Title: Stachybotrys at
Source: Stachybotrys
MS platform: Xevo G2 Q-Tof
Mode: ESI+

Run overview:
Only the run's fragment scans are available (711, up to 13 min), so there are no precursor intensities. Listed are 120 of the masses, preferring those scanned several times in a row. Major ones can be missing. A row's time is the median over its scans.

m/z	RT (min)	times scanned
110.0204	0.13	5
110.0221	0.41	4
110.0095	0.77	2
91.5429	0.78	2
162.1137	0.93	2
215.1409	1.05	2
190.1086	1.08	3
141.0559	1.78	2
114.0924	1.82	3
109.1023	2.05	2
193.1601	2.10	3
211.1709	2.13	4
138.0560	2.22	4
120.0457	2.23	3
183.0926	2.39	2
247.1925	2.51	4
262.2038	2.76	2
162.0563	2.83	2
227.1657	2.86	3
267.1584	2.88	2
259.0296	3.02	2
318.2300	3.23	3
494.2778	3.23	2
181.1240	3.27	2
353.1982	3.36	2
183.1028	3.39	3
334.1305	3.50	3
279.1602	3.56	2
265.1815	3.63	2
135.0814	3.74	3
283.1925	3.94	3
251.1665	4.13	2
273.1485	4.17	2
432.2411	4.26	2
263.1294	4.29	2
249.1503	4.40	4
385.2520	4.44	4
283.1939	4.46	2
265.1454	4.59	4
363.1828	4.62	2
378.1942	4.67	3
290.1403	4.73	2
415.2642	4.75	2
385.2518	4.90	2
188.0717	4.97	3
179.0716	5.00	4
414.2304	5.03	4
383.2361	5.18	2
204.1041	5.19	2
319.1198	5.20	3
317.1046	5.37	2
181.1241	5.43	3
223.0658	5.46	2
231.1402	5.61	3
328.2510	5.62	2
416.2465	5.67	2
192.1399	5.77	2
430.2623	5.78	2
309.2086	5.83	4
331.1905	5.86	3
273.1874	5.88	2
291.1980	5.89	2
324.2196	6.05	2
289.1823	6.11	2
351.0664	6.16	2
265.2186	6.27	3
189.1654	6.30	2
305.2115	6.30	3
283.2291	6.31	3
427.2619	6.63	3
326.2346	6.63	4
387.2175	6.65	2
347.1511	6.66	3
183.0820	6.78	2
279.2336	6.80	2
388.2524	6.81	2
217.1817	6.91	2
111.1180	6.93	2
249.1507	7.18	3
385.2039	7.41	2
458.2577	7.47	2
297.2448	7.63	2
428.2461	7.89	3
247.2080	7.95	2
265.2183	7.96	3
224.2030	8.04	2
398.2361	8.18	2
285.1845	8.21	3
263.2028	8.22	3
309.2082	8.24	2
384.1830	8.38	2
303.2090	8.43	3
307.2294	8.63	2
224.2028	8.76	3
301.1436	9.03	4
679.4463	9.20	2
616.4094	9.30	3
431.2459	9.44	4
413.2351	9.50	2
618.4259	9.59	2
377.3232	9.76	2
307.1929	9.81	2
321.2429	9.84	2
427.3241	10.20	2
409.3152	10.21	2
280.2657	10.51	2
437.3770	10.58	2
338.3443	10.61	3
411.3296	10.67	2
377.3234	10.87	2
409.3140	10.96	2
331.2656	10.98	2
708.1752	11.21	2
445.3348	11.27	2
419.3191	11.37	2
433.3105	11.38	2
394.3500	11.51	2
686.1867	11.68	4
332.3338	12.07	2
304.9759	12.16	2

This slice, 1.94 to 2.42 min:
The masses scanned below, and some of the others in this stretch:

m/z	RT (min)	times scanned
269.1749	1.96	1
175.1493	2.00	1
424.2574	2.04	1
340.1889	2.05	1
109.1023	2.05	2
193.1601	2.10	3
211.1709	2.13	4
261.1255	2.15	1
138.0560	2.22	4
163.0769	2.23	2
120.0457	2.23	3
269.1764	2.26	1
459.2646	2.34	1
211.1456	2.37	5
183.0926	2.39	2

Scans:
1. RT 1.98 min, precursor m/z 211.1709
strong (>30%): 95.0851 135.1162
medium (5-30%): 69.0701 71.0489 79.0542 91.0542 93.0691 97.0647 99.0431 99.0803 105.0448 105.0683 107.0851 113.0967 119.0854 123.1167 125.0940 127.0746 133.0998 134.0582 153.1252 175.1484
Ion C13H23O2+, likely [M+H]+ of C13H22O2; structure open.
Assigned peaks:
  69.0701 = C5H9+
  71.0489 = C4H7O+
  79.0542 = C6H7+
  91.0542 = C7H7+
  93.0691 = C7H9+
  95.0851 = C7H11+
  97.0647 = C6H9O+
  99.0431 = C5H7O2+
  99.0803 = C6H11O+
  107.0851 = C8H11+
  113.0967 = C7H13O+ (C6H10O lost)
  123.1167 = C9H15+ (C4H8O2 lost)
  127.0746 = C7H11O2+ (C6H12 lost)
  133.0998 = C10H13+
  135.1162 = C10H15+ (C3H8O2 lost)
  175.1484 = C13H19+ (2 H2O lost)

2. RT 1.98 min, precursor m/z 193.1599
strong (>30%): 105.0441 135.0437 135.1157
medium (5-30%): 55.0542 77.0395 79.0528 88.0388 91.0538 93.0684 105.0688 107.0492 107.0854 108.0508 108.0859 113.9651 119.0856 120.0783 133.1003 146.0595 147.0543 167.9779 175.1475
Elutes with scan 1, and the two masses fit one molecule, C13H22O2, as [M+H]+ there and [M+H-H2O]+ here. That would make the ion C13H21O+.
Structure candidates for C13H20O [M+H]+, most likely first:
  Ionone, CC(=O)C=CC1C(C)=CCCC1(C)C, p=24%
  beta-ionone, CC(=O)C=CC1=C(C)CCCC1(C)C, p=12%
  gamma-ionone, C=C1CCCC(C)(C)C1C=CC(C)=O, p=10%
  not listed, p=54%
Assigned peaks:
  55.0542 = C4H7+
  77.0395 = C6H5+
  91.0538 = C7H7+
  105.0688 = C8H9+ (C5H12O lost)
  107.0854 = C8H11+ (C5H10O lost)
  119.0856 = C9H11+ (C4H10O lost)
  133.1003 = C10H13+ (C3H8O lost)
  135.1157 = C10H15+ (C3H6O lost)
  175.1475 = C13H19+ (H2O lost)

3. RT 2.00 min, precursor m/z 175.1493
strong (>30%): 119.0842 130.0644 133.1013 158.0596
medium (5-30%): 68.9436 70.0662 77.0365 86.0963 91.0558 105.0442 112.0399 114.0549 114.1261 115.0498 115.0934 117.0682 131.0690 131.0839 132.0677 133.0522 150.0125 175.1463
Mass differences fit C3H6 to 133.1013, C4H8 to 119.0842. Fragments with one fitting formula: 133.1013 C10H13+. Formula: undetermined. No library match.

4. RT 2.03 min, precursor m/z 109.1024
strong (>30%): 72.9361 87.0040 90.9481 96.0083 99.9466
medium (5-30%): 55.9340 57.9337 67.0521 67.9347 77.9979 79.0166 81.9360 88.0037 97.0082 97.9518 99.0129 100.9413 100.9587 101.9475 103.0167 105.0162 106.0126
Best ion formula, uncertain: C8H13+. This spectrum alone may not be enough to confirm it. Much of the strong signal is not assigned to this ion.

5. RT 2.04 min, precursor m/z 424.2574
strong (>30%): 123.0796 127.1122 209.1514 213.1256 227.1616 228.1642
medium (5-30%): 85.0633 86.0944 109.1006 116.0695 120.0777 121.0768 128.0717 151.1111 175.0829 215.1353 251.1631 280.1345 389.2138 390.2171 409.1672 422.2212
Mass differences fit H2O + NH3 to 389.2138. Fragments with one fitting formula: 127.1122 C8H15O+, 116.0695 C5H10NO2+, 109.1006 C8H13+. Formula: undetermined. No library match.

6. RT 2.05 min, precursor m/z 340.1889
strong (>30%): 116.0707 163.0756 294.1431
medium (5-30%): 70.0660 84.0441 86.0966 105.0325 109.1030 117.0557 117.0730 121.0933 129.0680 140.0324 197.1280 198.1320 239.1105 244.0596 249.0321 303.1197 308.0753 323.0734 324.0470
Best ion formula, uncertain: C16H26N3O5+.
Structure candidates for C16H25N3O5 [M+H]+, most likely first:
  CCC(C)C(NC(=O)C1CCC(=O)N1)C(=O)N1CCCC1C(=O)O, p=19%
  CC(C)CC(NC(=O)C1CCC(=O)N1)C(=O)N1CCCC1C(=O)O, p=16%
  CCCCC(NC(=O)C1CCC(=O)N1)C(=O)N1CCCC1C(=O)O, p=3%
  not listed, p=62%
Assigned peaks:
  70.0660 = C4H8N+
  84.0441 = C4H6NO+
  86.0966 = C5H12N+
  105.0325 = C7H5O+
  116.0707 = C5H10NO2+
  163.0756 = C10H11O2+
  197.1280 = C10H17N2O2+
  294.1431 = C14H20N3O4+ (C2H6O lost)

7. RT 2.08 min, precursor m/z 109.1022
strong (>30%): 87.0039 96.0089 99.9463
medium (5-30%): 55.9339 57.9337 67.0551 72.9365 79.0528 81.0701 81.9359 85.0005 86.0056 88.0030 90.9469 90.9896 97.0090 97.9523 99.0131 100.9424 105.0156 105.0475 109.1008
Best ion formula, uncertain: C8H13+. This spectrum alone may not be enough to confirm it. Much of the strong signal is not assigned to this ion.

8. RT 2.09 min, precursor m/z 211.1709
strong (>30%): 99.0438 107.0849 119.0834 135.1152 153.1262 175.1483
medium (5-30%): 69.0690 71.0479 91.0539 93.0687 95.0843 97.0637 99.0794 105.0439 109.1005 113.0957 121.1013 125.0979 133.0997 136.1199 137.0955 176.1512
Ion C13H23O2+, likely [M+H]+ of C13H22O2; structure open.
Assigned peaks:
  69.0690 = C5H9+
  71.0479 = C4H7O+
  91.0539 = C7H7+
  93.0687 = C7H9+
  95.0843 = C7H11+
  97.0637 = C6H9O+
  99.0438 = C5H7O2+
  99.0794 = C6H11O+
  107.0849 = C8H11+
  109.1005 = C8H13+
  113.0957 = C7H13O+ (C6H10O lost)
  121.1013 = C9H13+ (C4H10O2 lost)
  137.0955 = C9H13O+ (C4H10O lost)
  153.1262 = C10H17O+ (C3H6O lost)
  175.1483 = C13H19+ (2 H2O lost)

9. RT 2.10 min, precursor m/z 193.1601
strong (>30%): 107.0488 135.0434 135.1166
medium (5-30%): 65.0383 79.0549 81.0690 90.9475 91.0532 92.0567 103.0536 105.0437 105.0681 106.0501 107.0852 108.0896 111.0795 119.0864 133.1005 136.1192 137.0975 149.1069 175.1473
Elutes with scan 1, and the two masses fit one molecule, C13H22O2, as [M+H]+ there and [M+H-H2O]+ here. The ion is then C13H21O+.
Structure candidates for C13H20O [M+H]+, most likely first:
  Ionone, CC(=O)C=CC1C(C)=CCCC1(C)C, p=20%
  beta-ionone, CC(=O)C=CC1=C(C)CCCC1(C)C, p=13%
  gamma-ionone, C=C1CCCC(C)(C)C1C=CC(C)=O, p=10%
  not listed, p=57%
Assigned peaks:
  65.0383 = C5H5+
  79.0549 = C6H7+
  81.0690 = C6H9+
  91.0532 = C7H7+
  103.0536 = C8H7+
  107.0488 = C7H7O+ (C6H14 lost)
  107.0852 = C8H11+ (C5H10O lost)
  111.0795 = C7H11O+ (C6H10 lost)
  133.1005 = C10H13+ (C3H8O lost)
  135.1166 = C10H15+ (C3H6O lost)
  175.1473 = C13H19+ (H2O lost)

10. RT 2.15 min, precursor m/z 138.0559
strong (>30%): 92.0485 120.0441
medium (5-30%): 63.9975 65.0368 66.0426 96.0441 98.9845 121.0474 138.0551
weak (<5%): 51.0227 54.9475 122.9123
Best ion formula, uncertain: C7H8NO2+. This ion alone may not settle the call.
Assigned peaks:
  51.0227 = C4H3+ (C3H5NO2 lost)
  92.0485 = C6H6N+ (CH2O2 lost)
  96.0441 = C5H6NO+ (C2H2O lost)
  120.0441 = C7H6NO+ (H2O lost)
  138.0551 = C7H8NO2+ precursor

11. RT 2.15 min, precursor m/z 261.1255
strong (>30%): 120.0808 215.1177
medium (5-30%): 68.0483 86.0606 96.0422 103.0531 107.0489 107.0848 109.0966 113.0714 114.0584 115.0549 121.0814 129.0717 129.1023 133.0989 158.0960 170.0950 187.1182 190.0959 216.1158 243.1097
Ion C14H17N2O3+, likely [M+H]+ of C14H16N2O3; structure open.
Structure candidates for C14H16N2O3 [M+H]+, most likely first:
  cyclo(-L-Phe-D-6-Hyp), O=C1C(Cc2ccccc2)N=C(O)C2(O)CCCN12, p=20%
  3S-hydroxylcyclo(S-Pro-S-Phe), O=C1NC(Cc2ccccc2)C(=O)N2C(O)CCC12, p=14%
  cyclo(Phe-4-Hyp), O=C1C(Cc2ccccc2)N=C(O)C2CC(O)CN12, p=11%
  not listed, p=55%
Assigned peaks:
  68.0483 = C4H6N+
  86.0606 = C4H8NO+
  103.0531 = C8H7+
  107.0489 = C7H7O+
  107.0848 = C8H11+
  113.0714 = C5H9N2O+
  115.0549 = C9H7+
  120.0808 = C8H10N+
  129.1023 = C6H13N2O+
  158.0960 = C11H12N+
  170.0950 = C12H12N+ (C2H5NO3 lost)
  215.1177 = C13H15N2O+ (CH2O2 lost)

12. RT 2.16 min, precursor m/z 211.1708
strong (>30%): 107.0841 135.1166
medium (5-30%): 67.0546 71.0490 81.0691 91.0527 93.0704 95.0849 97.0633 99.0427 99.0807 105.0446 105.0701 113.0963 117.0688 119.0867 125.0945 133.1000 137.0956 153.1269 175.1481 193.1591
Ion C13H23O2+, likely [M+H]+ of C13H22O2; structure open.
Assigned peaks:
  67.0546 = C5H7+
  71.0490 = C4H7O+
  81.0691 = C6H9+
  93.0704 = C7H9+
  95.0849 = C7H11+
  99.0807 = C6H11O+
  105.0701 = C8H9+
  113.0963 = C7H13O+ (C6H10O lost)
  133.1000 = C10H13+
  135.1166 = C10H15+ (C3H8O2 lost)
  137.0956 = C9H13O+ (C4H10O lost)
  153.1269 = C10H17O+ (C3H6O lost)
  175.1481 = C13H19+ (2 H2O lost)
  193.1591 = C13H21O+ (H2O lost)

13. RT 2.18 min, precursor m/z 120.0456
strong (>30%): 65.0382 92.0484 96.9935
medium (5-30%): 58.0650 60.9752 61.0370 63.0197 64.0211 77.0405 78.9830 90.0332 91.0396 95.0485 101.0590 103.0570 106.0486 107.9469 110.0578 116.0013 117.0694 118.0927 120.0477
Ion C7H6NO+, likely [M+H]+ of C7H5NO; structure open.
Structure candidates for C7H5NO [M+H]+, most likely first:
  2-Hydroxybenzonitrile, N#Cc1ccccc1O, p=10%
  Anthranil, c1ccc2nocc2c1, p=5%
  N-[(E)-hex-3-en-1,5-diyn-3-yl]formamide, C#CC=C(C#C)NC=O, p=3%
  not listed, p=82%
Assigned peaks:
  65.0382 = C5H5+ (C2HNO lost)
  90.0332 = C6H4N+ (CH2O lost)
  92.0484 = C6H6N+ (CO lost)

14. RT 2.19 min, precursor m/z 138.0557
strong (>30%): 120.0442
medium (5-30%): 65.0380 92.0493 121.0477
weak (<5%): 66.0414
Putatively 2-Aminobenzoic acid (C7H7NO2, [M+H]+): Nc1ccccc1C(=O)O.
Assigned peaks:
  65.0380 = C5H5+ (C2H3NO2 lost)
  92.0493 = C6H6N+ (CH2O2 lost)
  120.0442 = C7H6NO+ (H2O lost)

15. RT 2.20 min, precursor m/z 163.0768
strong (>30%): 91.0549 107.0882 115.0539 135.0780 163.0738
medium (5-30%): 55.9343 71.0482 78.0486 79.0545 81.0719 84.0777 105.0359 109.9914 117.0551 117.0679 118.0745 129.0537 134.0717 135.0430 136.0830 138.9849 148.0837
Ion C10H11O2+, likely [M+H]+ of C10H10O2; structure open. Much of the strong signal is not assigned to this ion.

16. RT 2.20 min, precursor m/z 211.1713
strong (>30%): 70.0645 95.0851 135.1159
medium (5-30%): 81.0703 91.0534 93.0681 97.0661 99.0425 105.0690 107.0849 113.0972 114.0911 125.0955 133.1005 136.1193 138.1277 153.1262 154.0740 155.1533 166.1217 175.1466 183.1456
Fragments with one fitting formula: 81.0703 C6H9+. Formula: undetermined. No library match.

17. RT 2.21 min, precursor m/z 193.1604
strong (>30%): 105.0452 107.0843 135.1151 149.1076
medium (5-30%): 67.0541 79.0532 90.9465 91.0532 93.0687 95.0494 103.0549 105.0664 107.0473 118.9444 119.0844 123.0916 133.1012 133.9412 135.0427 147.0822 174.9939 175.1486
This mass peaks at the same time as that of scan 1, and the two masses fit one molecule, C13H22O2, as [M+H]+ there and [M+H-H2O]+ here. That would make the ion C13H21O+.

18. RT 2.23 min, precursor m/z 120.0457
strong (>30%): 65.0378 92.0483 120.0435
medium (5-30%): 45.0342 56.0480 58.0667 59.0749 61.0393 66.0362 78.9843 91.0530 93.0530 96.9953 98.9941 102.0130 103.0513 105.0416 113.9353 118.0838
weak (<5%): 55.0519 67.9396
Appears at about the same time as scan 14, and the two masses fit one molecule, C7H7NO2, as [M+H]+ there and [M+H-H2O]+ here. [M+H-H2O]+ of C7H7NO2; best candidate, uncertain: 2-Aminobenzoic acid, Nc1ccccc1C(=O)O.
Structure candidates for C7H7NO2 [M+H-H2O]+, most likely first:
  2-Aminobenzoic acid, Nc1ccccc1C(=O)O, p=58%
  not listed, p=42%
Assigned peaks:
  65.0378 = C5H5+ (C2HNO lost)
  92.0483 = C6H6N+ (CO lost)
  120.0435 = C7H6NO+ precursor

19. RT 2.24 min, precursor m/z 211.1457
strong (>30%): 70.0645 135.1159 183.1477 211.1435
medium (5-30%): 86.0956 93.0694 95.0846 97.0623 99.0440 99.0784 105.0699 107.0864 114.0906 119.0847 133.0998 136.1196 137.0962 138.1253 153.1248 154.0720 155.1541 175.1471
[M+H]+ of C11H18N2O2; a weak lead is Cyclo(proline-leucine), CC(C)CC1NC(=O)C2CCCN2C1=O or something close to it.
Assigned peaks:
  70.0645 = C4H8N+
  86.0956 = C5H12N+
  93.0694 = C7H9+
  95.0846 = C7H11+
  99.0440 = C5H7O2+
  105.0699 = C8H9+
  107.0864 = C8H11+
  114.0906 = C6H12NO+ (C5H7NO lost)
  119.0847 = C9H11+ (C2H8N2O2 lost)
  133.0998 = C10H13+ (CH6N2O2 lost)
  135.1159 = C10H15+ (CH4N2O2 lost)
  137.0962 = C9H13O+ (C2H6N2O lost)
  155.1541 = C9H19N2+ (C2O2 lost)
  183.1477 = C10H19N2O+ (CO lost)
  211.1435 = C11H19N2O2+ precursor

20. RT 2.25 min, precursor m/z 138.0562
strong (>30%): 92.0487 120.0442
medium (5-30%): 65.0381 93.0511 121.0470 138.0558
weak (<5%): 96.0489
Best ion formula, uncertain: C7H8NO2+. This ion alone may not settle the call.
Assigned peaks:
  65.0381 = C5H5+ (C2H3NO2 lost)
  92.0487 = C6H6N+ (CH2O2 lost)
  120.0442 = C7H6NO+ (H2O lost)
  138.0558 = C7H8NO2+ precursor

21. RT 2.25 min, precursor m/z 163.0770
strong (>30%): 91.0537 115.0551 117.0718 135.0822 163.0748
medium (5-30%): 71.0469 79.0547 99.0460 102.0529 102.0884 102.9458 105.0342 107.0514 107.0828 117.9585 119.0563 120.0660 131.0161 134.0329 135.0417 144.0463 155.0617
Ion C10H11O2+, likely [M+H]+ of C10H10O2; structure open.

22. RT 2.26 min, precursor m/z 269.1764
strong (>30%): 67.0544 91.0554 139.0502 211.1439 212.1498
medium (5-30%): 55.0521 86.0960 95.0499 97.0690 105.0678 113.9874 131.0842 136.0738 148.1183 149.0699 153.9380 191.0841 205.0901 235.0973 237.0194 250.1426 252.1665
Fragments with one fitting formula: 95.0499 C6H7O+, 86.0960 C5H12N+, 67.0544 C5H7+. Commonly read as 86.0960 (leucine or isoleucine immonium), though other structures fit. Formula: undetermined. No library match.

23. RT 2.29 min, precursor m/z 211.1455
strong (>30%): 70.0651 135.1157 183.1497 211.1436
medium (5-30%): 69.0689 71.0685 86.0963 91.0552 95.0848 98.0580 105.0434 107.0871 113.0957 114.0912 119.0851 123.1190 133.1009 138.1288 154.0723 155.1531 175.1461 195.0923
Likely Cyclo(proline-leucine), CC(C)CC1NC(=O)C2CCCN2C1=O or a close isomer (C11H18N2O2, [M+H]+). Class: Carboxylic acids and derivatives.
Assigned peaks:
  69.0689 = C5H9+
  70.0651 = C4H8N+
  86.0963 = C5H12N+
  95.0848 = C7H11+
  113.0957 = C7H13O+ (C4H6N2O lost)
  114.0912 = C6H12NO+ (C5H7NO lost)
  119.0851 = C9H11+ (C2H8N2O2 lost)
  133.1009 = C10H13+ (CH6N2O2 lost)
  135.1157 = C10H15+ (CH4N2O2 lost)
  154.0723 = C7H10N2O2+•
  155.1531 = C9H19N2+ (C2O2 lost)
  183.1497 = C10H19N2O+ (CO lost)
  211.1436 = C11H19N2O2+ precursor

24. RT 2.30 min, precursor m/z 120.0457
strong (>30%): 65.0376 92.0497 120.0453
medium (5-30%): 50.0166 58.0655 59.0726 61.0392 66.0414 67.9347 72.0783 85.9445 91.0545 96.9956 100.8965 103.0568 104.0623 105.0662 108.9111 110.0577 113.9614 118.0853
Appears at about the same time as scan 14, and together they fit one molecule, C7H7NO2, as [M+H]+ there and [M+H-H2O]+ here. So this ion is probably C7H6NO+.

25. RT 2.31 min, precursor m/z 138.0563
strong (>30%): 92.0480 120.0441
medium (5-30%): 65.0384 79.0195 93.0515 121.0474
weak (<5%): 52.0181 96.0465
Composition C7H8NO2+; not identified further. This ion alone may not settle the call.
Assigned peaks:
  52.0181 = C3H2N+ (C4H6O2 lost)
  65.0384 = C5H5+ (C2H3NO2 lost)
  120.0441 = C7H6NO+ (H2O lost)

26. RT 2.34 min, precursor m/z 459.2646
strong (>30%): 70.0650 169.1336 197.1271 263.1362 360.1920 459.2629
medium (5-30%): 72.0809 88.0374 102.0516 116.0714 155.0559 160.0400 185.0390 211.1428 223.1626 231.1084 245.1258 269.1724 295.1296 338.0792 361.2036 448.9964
Ion C24H35N4O5+, likely [M+H]+ of C24H34N4O5; structure open. Class: Polypeptides.
Structure candidates for C24H34N4O5 [M+H]+, most likely first:
  CC(C)C(N)C(=O)N1CCCC1C(=O)NC(Cc1ccccc1)C(=O)N1CCCC1C(=O)O (in silico), p=13%
  CC(C)C(N)C(=O)N1CCCC1C(=O)N1CCCC1C(=O)NC(Cc1ccccc1)C(=O)O (in silico), p=8%
  not listed, p=79%
Assigned peaks:
  70.0650 = C4H8N+
  72.0809 = C4H10N+
  116.0714 = C5H10NO2+
  155.0559 = C5H7N4O2+
  160.0400 = C9H6NO2+
  169.1336 = C9H17N2O+
  197.1271 = C10H17N2O2+
  211.1428 = C11H19N2O2+
  231.1084 = C8H15N4O4+
  263.1362 = C9H19N4O5+
  295.1296 = C14H19N2O5+
  360.1920 = C19H26N3O4+ (C5H9NO lost)
  361.2036 = C22H25N4O+
  459.2629 = C24H35N4O5+ precursor

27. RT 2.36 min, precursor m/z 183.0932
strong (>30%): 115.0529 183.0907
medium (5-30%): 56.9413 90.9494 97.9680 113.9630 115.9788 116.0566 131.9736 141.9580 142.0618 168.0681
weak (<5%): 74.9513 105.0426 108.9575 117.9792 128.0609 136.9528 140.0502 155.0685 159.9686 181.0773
[M+H]+ of C12H10N2; a weak lead is Harman, Cc1nccc2c1[nH]c1ccccc12 or something close to it.

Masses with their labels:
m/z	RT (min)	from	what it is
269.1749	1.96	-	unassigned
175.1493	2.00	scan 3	unassigned
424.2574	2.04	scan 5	unassigned
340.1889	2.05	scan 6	tentatively C16H26N3O5+
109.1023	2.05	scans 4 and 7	tentatively C8H13+ (the spectrum may be mixed)
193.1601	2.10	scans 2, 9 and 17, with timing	probably [M+H-H2O]+ of the molecule that gives 211.1709 (C13H22O2)
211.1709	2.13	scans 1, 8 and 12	probably C13H22O2 [M+H]+
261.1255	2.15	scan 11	probably C14H16N2O3 [M+H]+
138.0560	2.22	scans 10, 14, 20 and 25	putatively 2-Aminobenzoic acid, C7H7NO2 [M+H]+
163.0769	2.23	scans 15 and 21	probably C10H10O2 [M+H]+ (the spectrum may be mixed)
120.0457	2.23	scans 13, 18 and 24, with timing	probably [M+H-H2O]+ of the molecule that gives 138.0560 (putatively 2-Aminobenzoic acid)
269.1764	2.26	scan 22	unassigned
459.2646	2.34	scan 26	probably C24H34N4O5 [M+H]+
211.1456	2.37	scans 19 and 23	likely Cyclo(proline-leucine) or an isomer, C11H18N2O2 [M+H]+
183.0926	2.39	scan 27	tentatively Harman or an isomer, C12H10N2 [M+H]+

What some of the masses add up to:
- At 2.13 min, 2 masses probably come from one molecule, C13H22O2: 211.1709 [M+H]+ and 193.1601 [M+H-H2O]+.
- At 2.22 min, 2 masses probably come from one molecule, putatively 2-Aminobenzoic acid (C7H7NO2): 138.0560 [M+H]+ and 120.0457 [M+H-H2O]+.